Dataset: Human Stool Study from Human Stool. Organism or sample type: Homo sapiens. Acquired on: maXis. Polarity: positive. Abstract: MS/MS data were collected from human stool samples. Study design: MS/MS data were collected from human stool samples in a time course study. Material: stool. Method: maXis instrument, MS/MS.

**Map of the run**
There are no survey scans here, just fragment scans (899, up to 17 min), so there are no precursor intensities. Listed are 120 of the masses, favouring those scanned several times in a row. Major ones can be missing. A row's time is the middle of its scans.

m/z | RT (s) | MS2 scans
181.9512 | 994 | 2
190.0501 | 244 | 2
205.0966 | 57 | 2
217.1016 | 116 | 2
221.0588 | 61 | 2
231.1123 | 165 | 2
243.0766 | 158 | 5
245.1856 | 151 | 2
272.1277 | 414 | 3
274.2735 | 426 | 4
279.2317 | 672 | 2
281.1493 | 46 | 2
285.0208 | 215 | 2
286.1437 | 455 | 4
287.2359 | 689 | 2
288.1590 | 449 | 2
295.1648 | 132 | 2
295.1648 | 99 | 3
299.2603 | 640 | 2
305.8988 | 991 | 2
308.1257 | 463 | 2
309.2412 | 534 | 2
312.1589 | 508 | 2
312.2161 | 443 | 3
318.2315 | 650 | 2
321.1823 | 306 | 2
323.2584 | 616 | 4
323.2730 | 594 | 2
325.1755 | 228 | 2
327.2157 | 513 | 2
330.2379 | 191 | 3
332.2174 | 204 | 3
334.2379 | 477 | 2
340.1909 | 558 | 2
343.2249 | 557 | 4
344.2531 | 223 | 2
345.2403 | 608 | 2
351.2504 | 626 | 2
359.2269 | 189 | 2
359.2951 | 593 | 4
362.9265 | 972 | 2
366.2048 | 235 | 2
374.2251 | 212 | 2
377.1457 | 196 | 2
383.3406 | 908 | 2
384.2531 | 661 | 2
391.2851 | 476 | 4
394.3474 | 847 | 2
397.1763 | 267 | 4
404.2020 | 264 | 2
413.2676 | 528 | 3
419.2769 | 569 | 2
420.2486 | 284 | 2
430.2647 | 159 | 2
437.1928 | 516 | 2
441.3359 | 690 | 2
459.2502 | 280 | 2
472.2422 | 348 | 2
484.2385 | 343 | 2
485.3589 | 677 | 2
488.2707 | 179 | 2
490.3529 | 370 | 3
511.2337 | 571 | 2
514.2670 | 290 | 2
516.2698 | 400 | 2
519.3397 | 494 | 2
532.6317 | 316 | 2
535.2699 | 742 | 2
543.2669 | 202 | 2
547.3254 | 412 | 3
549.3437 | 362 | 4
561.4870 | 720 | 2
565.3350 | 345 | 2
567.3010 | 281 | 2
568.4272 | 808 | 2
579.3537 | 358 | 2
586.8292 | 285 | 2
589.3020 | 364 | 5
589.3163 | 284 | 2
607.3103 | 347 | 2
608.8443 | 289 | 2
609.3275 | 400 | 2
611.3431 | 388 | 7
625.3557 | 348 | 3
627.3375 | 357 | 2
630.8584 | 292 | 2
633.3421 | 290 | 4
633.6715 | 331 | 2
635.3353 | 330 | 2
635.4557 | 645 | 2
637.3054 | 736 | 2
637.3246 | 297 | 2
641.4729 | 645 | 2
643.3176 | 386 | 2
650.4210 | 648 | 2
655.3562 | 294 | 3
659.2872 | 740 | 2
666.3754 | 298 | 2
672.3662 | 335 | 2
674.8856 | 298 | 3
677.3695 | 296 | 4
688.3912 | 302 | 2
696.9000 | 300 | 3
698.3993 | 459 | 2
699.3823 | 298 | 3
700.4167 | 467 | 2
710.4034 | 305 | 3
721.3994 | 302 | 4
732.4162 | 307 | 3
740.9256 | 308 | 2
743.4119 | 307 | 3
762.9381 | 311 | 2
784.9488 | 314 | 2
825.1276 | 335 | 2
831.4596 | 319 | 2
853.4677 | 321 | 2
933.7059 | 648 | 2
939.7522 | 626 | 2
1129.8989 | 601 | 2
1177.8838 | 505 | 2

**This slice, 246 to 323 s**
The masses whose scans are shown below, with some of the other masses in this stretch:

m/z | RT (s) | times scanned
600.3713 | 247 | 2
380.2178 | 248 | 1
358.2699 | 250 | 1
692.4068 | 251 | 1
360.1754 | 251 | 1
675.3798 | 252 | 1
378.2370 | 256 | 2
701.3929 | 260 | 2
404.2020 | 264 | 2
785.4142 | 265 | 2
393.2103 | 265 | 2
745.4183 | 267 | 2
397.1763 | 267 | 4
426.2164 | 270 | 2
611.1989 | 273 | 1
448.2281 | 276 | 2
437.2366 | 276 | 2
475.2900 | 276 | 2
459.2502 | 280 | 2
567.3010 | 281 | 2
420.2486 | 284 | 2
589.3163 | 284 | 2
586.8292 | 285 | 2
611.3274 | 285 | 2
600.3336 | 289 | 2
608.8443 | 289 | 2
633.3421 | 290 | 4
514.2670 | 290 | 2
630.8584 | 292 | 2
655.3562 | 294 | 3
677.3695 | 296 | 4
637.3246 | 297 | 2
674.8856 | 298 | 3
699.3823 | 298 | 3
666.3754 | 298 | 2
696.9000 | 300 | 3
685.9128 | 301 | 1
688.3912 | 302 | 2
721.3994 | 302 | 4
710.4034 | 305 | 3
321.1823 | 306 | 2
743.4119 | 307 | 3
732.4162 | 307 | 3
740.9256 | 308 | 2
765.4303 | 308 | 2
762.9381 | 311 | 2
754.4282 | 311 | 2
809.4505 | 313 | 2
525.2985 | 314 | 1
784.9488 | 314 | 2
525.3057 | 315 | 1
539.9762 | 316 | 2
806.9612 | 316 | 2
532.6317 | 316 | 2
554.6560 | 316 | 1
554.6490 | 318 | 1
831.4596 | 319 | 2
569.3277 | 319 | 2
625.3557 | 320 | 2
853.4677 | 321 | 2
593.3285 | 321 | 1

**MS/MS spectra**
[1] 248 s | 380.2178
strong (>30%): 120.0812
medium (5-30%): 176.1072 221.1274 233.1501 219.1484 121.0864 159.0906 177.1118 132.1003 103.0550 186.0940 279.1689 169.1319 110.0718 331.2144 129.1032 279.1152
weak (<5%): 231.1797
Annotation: Tentative composition C19H30N3O5+.
Structure candidates for C19H29N3O5 [M+H]+, most likely first:
  Phe-Thr-Ile, CCC(C)C(NC(=O)C(NC(=O)C(N)Cc1ccccc1)C(C)O)C(=O)O: 0.14
  Thr-Phe-Leu, CC(C)CC(NC(=O)C(Cc1ccccc1)NC(=O)C(N)C(C)O)C(=O)O: 0.08
  Thr-Phe-Ile, CCC(C)C(NC(=O)C(Cc1ccccc1)NC(=O)C(N)C(C)O)C(=O)O: 0.08
  Phe-Ile-Thr, CCC(C)C(NC(=O)C(N)Cc1ccccc1)C(=O)NC(C(=O)O)C(C)O: 0.04
  none of these: 0.66
Peak assignments:
  279.1689 C15H23N2O3+
  233.1501 C10H21N2O4+
  221.1274 C12H17N2O2+
  219.1484 C13H19N2O+
  176.1072 C11H14NO+
  159.0906 C10H11N2+
  129.1032 C6H13N2O+
  120.0812 C8H10N+
  110.0718 C5H8N3+
  103.0550 C8H7+

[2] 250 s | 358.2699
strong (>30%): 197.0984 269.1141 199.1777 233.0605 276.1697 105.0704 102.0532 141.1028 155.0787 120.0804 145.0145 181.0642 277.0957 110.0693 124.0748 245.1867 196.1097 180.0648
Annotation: Tentative composition C18H36N3O4+. This scan alone may not settle the call. Much of the strong signal is not assigned to this ion.

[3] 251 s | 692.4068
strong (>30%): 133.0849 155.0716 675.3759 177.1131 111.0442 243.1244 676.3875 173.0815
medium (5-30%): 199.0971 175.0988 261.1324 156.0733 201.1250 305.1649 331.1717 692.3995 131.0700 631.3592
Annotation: Tentative composition C30H62NO16+. This ion alone may not settle the call.
Peak assignments:
  692.3995 C30H62NO16+ precursor
  675.3759 C30H59O16+ (NH3 lost)
  331.1717 C23H23O2+
  261.1324 C12H21O6+
  243.1244 C12H19O5+
  199.0971 C10H15O4+
  177.1131 C8H17O4+
  175.0988 C11H13NO+•
  173.0815 C8H13O4+
  155.0716 C8H11O3+
  133.0849 C6H13O3+
  131.0700 C6H11O3+
  111.0442 C6H7O2+

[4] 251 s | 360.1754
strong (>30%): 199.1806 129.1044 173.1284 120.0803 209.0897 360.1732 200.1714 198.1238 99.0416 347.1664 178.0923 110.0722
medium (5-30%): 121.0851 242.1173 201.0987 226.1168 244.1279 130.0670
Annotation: Neutral losses: C6H10O5 to 198.1238. Low-mass fragments fit 120.0803 C8H10N+.

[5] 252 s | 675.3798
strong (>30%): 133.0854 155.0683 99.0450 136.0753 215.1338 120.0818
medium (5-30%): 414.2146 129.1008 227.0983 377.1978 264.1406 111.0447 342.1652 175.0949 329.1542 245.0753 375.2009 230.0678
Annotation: Low-mass fragments fit 120.0818 C8H10N+, 111.0447 C6H7O2+, 99.0450 C5H7O2+.

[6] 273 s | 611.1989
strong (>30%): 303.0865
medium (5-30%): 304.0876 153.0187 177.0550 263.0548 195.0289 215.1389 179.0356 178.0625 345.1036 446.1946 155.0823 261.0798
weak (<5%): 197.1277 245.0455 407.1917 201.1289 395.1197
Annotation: Hesperidin, COc1ccc(C2CC(=O)c3c(O)cc(OC4OC(COC5OC(C)C(O)C(O)C5O)C(O)C(O)C4O)cc3O2)cc1O or a close isomer (C28H34O15, [M+H]+). Likely class: Flavonoids.
Structure candidates for C28H34O15 [M+H]+, most likely first:
  Hesperidin, COc1ccc(C2CC(=O)c3c(O)cc(OC4OC(COC5OC(C)C(O)C(O)C5O)C(O)C(O)C4O)cc3O2)cc1O: 0.28
  Neohesperidin, COc1ccc(C2CC(=O)c3c(O)cc(OC4OC(CO)C(O)C(O)C4OC4OC(C)C(O)C(O)C4O)cc3O2)cc1O: 0.09
  Clematin, COc1cc(C2CC(=O)c3c(O)cc(OC4OC(COC5OC(C)C(O)C(O)C5O)C(O)C(O)C4O)cc3O2)ccc1O: 0.06
  COc1cc(O)cc(C2CC(=O)c3c(O)cc(OC4OC(CO)C(O)C(O)C4OC4OC(C)C(O)C(O)C4O)cc3O2)c1: 0.04
  COc1cc(C2CC(=O)c3c(O)cc(OC4OC(CO)C(O)C(O)C4OC4OC(C)C(O)C(O)C4O)cc3O2)ccc1O: 0.04
  none of these: 0.49
Peak assignments:
  395.1197 C15H23O12+
  345.1036 C11H21O12+
  303.0865 C16H15O6+
  263.0548 C13H11O6+
  261.0798 C7H17O10+
  245.0455 C13H9O5+
  201.1289 C14H17O+
  195.0289 C9H7O5+
  177.0550 C10H9O3+
  153.0187 C7H5O4+

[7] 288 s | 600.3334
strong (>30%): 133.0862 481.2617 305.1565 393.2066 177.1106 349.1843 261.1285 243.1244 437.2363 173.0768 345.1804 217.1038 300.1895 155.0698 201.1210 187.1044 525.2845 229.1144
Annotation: Unassigned.

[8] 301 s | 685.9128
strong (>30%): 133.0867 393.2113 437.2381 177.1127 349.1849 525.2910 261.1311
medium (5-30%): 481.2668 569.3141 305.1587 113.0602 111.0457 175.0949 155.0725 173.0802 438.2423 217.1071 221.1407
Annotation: Low-mass fragments fit 133.0867 C6H13O3+.

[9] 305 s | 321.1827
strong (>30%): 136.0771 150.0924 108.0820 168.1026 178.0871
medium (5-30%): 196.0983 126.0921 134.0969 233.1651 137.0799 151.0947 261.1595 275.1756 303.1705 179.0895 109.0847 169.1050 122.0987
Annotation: Ion C17H25N2O4+, likely [M+H]+ of C17H24N2O4; structure open.
Peak assignments:
  303.1705 C17H23N2O3+ (H2O lost)
  275.1756 C16H23N2O2+ (CH2O2 lost)
  261.1595 C15H21N2O2+ (C2H4O2 lost)
  233.1651 C14H21N2O+ (C3H4O3 lost)
  196.0983 C10H14NO3+
  178.0871 C10H12NO2+
  168.1026 C9H14NO2+
  150.0924 C9H12NO+
  134.0969 C9H12N+
  126.0921 C7H12NO+
  108.0820 C7H10N+

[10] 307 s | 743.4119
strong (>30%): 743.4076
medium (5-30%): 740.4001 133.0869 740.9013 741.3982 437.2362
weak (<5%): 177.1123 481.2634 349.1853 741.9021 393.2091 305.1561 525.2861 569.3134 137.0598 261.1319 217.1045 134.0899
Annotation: No confident match or formula.

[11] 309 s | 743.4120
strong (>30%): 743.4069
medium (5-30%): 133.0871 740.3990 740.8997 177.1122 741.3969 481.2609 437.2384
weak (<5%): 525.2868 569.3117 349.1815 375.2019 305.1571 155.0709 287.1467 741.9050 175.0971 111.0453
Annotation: Low-mass fragments fit 155.0709 C8H11O3+, 111.0453 C6H7O2+.

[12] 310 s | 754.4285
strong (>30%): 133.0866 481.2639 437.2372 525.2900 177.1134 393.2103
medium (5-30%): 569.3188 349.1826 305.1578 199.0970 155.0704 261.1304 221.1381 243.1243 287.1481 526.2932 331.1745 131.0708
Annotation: Low-mass fragments fit 133.0866 C6H13O3+, 131.0708 C6H11O3+.

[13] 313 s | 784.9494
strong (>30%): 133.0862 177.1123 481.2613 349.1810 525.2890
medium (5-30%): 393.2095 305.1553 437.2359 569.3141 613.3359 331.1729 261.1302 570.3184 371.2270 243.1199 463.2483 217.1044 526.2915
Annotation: No confident match or formula.

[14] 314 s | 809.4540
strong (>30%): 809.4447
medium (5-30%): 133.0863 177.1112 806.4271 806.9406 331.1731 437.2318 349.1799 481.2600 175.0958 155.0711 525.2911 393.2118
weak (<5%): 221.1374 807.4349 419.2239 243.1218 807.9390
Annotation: Low-mass fragments fit 155.0711 C8H11O3+.

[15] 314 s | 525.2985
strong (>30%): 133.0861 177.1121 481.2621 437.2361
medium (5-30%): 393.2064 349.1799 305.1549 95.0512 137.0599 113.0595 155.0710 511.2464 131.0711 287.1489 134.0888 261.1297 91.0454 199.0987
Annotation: Low-mass fragments fit 155.0710 C8H11O3+, 131.0711 C6H11O3+. Ranked ion formulas (unconfirmed): C27H45N2O6S+, score 0.24.

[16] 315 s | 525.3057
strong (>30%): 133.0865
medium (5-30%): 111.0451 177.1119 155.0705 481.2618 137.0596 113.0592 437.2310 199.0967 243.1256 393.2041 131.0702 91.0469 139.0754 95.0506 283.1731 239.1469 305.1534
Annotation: Low-mass fragments fit 133.0865 C6H13O3+, 111.0451 C6H7O2+.

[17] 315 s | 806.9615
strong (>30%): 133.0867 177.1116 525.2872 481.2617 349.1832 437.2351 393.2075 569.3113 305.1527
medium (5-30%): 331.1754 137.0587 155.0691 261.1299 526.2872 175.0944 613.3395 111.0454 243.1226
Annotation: Low-mass fragments fit 133.0867 C6H13O3+.

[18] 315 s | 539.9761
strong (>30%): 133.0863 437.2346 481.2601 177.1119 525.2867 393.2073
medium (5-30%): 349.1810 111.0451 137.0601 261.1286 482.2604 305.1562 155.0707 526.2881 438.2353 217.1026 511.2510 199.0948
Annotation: Low-mass fragments fit 111.0451 C6H7O2+.

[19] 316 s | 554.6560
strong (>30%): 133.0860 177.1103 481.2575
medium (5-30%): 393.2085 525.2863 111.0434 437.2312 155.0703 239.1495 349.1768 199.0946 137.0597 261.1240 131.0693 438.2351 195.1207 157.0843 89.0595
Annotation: Low-mass fragments fit 89.0595 C4H9O2+.

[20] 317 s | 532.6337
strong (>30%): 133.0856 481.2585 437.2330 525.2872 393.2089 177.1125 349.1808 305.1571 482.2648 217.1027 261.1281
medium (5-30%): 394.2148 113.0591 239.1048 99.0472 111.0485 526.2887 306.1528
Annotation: No annotation.

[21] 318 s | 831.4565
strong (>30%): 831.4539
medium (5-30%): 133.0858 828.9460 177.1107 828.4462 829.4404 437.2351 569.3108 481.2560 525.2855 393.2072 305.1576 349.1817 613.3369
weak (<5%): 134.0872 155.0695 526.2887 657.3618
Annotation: No confident match or formula.

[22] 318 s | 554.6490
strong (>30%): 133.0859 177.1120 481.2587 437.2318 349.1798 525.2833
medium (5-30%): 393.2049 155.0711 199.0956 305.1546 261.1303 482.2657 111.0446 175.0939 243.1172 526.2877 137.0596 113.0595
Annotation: Low-mass fragments fit 155.0711 C8H11O3+, 111.0446 C6H7O2+.

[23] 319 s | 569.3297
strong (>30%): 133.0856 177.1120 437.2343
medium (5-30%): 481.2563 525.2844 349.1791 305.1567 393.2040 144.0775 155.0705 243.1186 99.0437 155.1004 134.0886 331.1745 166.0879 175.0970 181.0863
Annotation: No annotation.

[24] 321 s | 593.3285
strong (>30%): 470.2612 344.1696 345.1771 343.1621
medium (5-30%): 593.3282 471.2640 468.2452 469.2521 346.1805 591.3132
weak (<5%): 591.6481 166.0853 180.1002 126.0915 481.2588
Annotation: Ion C33H45N4O6+, likely [M+H]+ of C33H44N4O6; structure open. Likely class: Tetrapyrroles and derivatives.
Structure candidates for C33H44N4O6 [M+H]+, most likely first:
  Urobilinogen, CCC1=C(C)C(Cc2[nH]c(Cc3[nH]c(CC4NC(=O)C(C)=C4CC)c(C)c3CCC(=O)O)c(CCC(=O)O)c2C)NC1=O: 0.49
  CCC1=C(C)C(Cc2[nH]c(Cc3[nH]c(CC4NC(=O)C(CC)=C4C)c(C)c3CCC(=O)O)c(CCC(=O)O)c2C)NC1=O: 0.03
  CCC=C(C)C(Cc1[nH]c(C=C2N=C(CC3NC(=O)C(C)=C3CC)C(C)=C2CCC(=O)O)c(CCC(=O)O)c1C)NC=O: 0.03
  none of these: 0.45
Peak assignments:
  593.3282 C33H45N4O6+ precursor
  469.2521 C30H33N2O3+
  345.1771 C14H25N4O6+
  344.1696 C14H24N4O6+•
  343.1621 C14H23N4O6+

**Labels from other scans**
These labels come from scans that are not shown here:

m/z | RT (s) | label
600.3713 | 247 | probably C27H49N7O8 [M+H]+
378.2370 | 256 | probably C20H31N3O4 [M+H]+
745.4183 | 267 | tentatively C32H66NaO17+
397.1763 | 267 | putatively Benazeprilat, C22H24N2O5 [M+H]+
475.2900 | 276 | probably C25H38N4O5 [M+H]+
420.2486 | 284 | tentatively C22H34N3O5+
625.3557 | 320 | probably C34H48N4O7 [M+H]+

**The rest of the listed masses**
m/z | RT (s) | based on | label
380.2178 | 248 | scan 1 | tentatively C19H30N3O5+
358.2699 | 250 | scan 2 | tentatively C18H36N3O4+ (the spectrum may be mixed)
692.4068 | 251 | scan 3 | tentatively C30H62NO16+
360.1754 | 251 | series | likely an ethoxylated polymer, in a series 44.026 Da apart in neutral mass
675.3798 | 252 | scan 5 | not assigned
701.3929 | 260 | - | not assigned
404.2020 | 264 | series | likely an ethoxylated polymer, in a series 44.026 Da apart in neutral mass
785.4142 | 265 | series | likely an ethoxylated polymer, in a series 44.026 Da apart in neutral mass
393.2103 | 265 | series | likely an ethoxylated polymer, in a series 44.026 Da apart in neutral mass
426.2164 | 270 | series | likely an ethoxylated polymer, in a series 44.026 Da apart in neutral mass
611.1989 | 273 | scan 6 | Hesperidin or an isomer, C28H34O15 [M+H]+
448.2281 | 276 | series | likely an ethoxylated polymer, in a series 44.026 Da apart in neutral mass
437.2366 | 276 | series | likely an ethoxylated polymer, in a series 44.026 Da apart in neutral mass
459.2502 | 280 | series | likely an ethoxylated polymer, in a series 44.026 Da apart in neutral mass
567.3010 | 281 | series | likely an ethoxylated polymer, in a series 44.026 Da apart in neutral mass
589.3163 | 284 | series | likely an ethoxylated polymer, in a series 44.026 Da apart in neutral mass
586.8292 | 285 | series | likely an ethoxylated polymer, in a series 44.026 Da apart in neutral mass
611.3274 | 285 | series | likely an ethoxylated polymer, in a series 44.026 Da apart in neutral mass
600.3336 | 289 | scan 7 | not assigned
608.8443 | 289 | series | likely an ethoxylated polymer, in a series 44.026 Da apart in neutral mass
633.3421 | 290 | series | likely an ethoxylated polymer, in a series 44.026 Da apart in neutral mass
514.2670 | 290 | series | likely an ethoxylated polymer, in a series 44.026 Da apart in neutral mass
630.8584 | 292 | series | likely an ethoxylated polymer, in a series 44.026 Da apart in neutral mass
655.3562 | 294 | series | likely an ethoxylated polymer, in a series 44.026 Da apart in neutral mass
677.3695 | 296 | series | likely an ethoxylated polymer, in a series 44.026 Da apart in neutral mass
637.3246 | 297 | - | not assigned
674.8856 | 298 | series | likely an ethoxylated polymer, in a series 44.026 Da apart in neutral mass
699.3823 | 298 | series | likely an ethoxylated polymer, in a series 44.026 Da apart in neutral mass
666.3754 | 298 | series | likely an ethoxylated polymer, in a series 44.026 Da apart in neutral mass
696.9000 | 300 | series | likely an ethoxylated polymer, in a series 44.026 Da apart in neutral mass
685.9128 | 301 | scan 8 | not assigned
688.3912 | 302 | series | likely an ethoxylated polymer, in a series 44.026 Da apart in neutral mass
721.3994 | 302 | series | likely an ethoxylated polymer, in a series 44.026 Da apart in neutral mass
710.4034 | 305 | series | likely an ethoxylated polymer, in a series 44.026 Da apart in neutral mass
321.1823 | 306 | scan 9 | probably C17H24N2O4 [M+H]+
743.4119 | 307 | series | likely an ethoxylated polymer, in a series 44.026 Da apart in neutral mass
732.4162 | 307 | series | likely an ethoxylated polymer, in a series 44.026 Da apart in neutral mass
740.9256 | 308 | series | likely an ethoxylated polymer, in a series 44.026 Da apart in neutral mass
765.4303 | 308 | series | likely an ethoxylated polymer, in a series 44.026 Da apart in neutral mass
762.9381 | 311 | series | likely an ethoxylated polymer, in a series 44.026 Da apart in neutral mass
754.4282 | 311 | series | likely an ethoxylated polymer, in a series 44.026 Da apart in neutral mass
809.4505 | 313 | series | likely an ethoxylated polymer, in a series 44.026 Da apart in neutral mass
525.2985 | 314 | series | likely an ethoxylated polymer, in a series 44.026 Da apart in neutral mass
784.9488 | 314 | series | likely an ethoxylated polymer, in a series 44.026 Da apart in neutral mass
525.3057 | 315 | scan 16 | not assigned
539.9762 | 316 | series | likely an ethoxylated polymer, in a series 44.026 Da apart in neutral mass
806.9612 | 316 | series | likely an ethoxylated polymer, in a series 44.026 Da apart in neutral mass
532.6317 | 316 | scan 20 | not assigned
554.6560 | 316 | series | likely an ethoxylated polymer, in a series 44.026 Da apart in neutral mass
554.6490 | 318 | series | likely an ethoxylated polymer, in a series 44.026 Da apart in neutral mass
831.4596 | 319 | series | likely an ethoxylated polymer, in a series 44.026 Da apart in neutral mass
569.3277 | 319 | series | likely an ethoxylated polymer, in a series 44.026 Da apart in neutral mass
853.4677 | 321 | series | likely an ethoxylated polymer, in a series 44.026 Da apart in neutral mass
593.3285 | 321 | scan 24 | probably C33H44N4O6 [M+H]+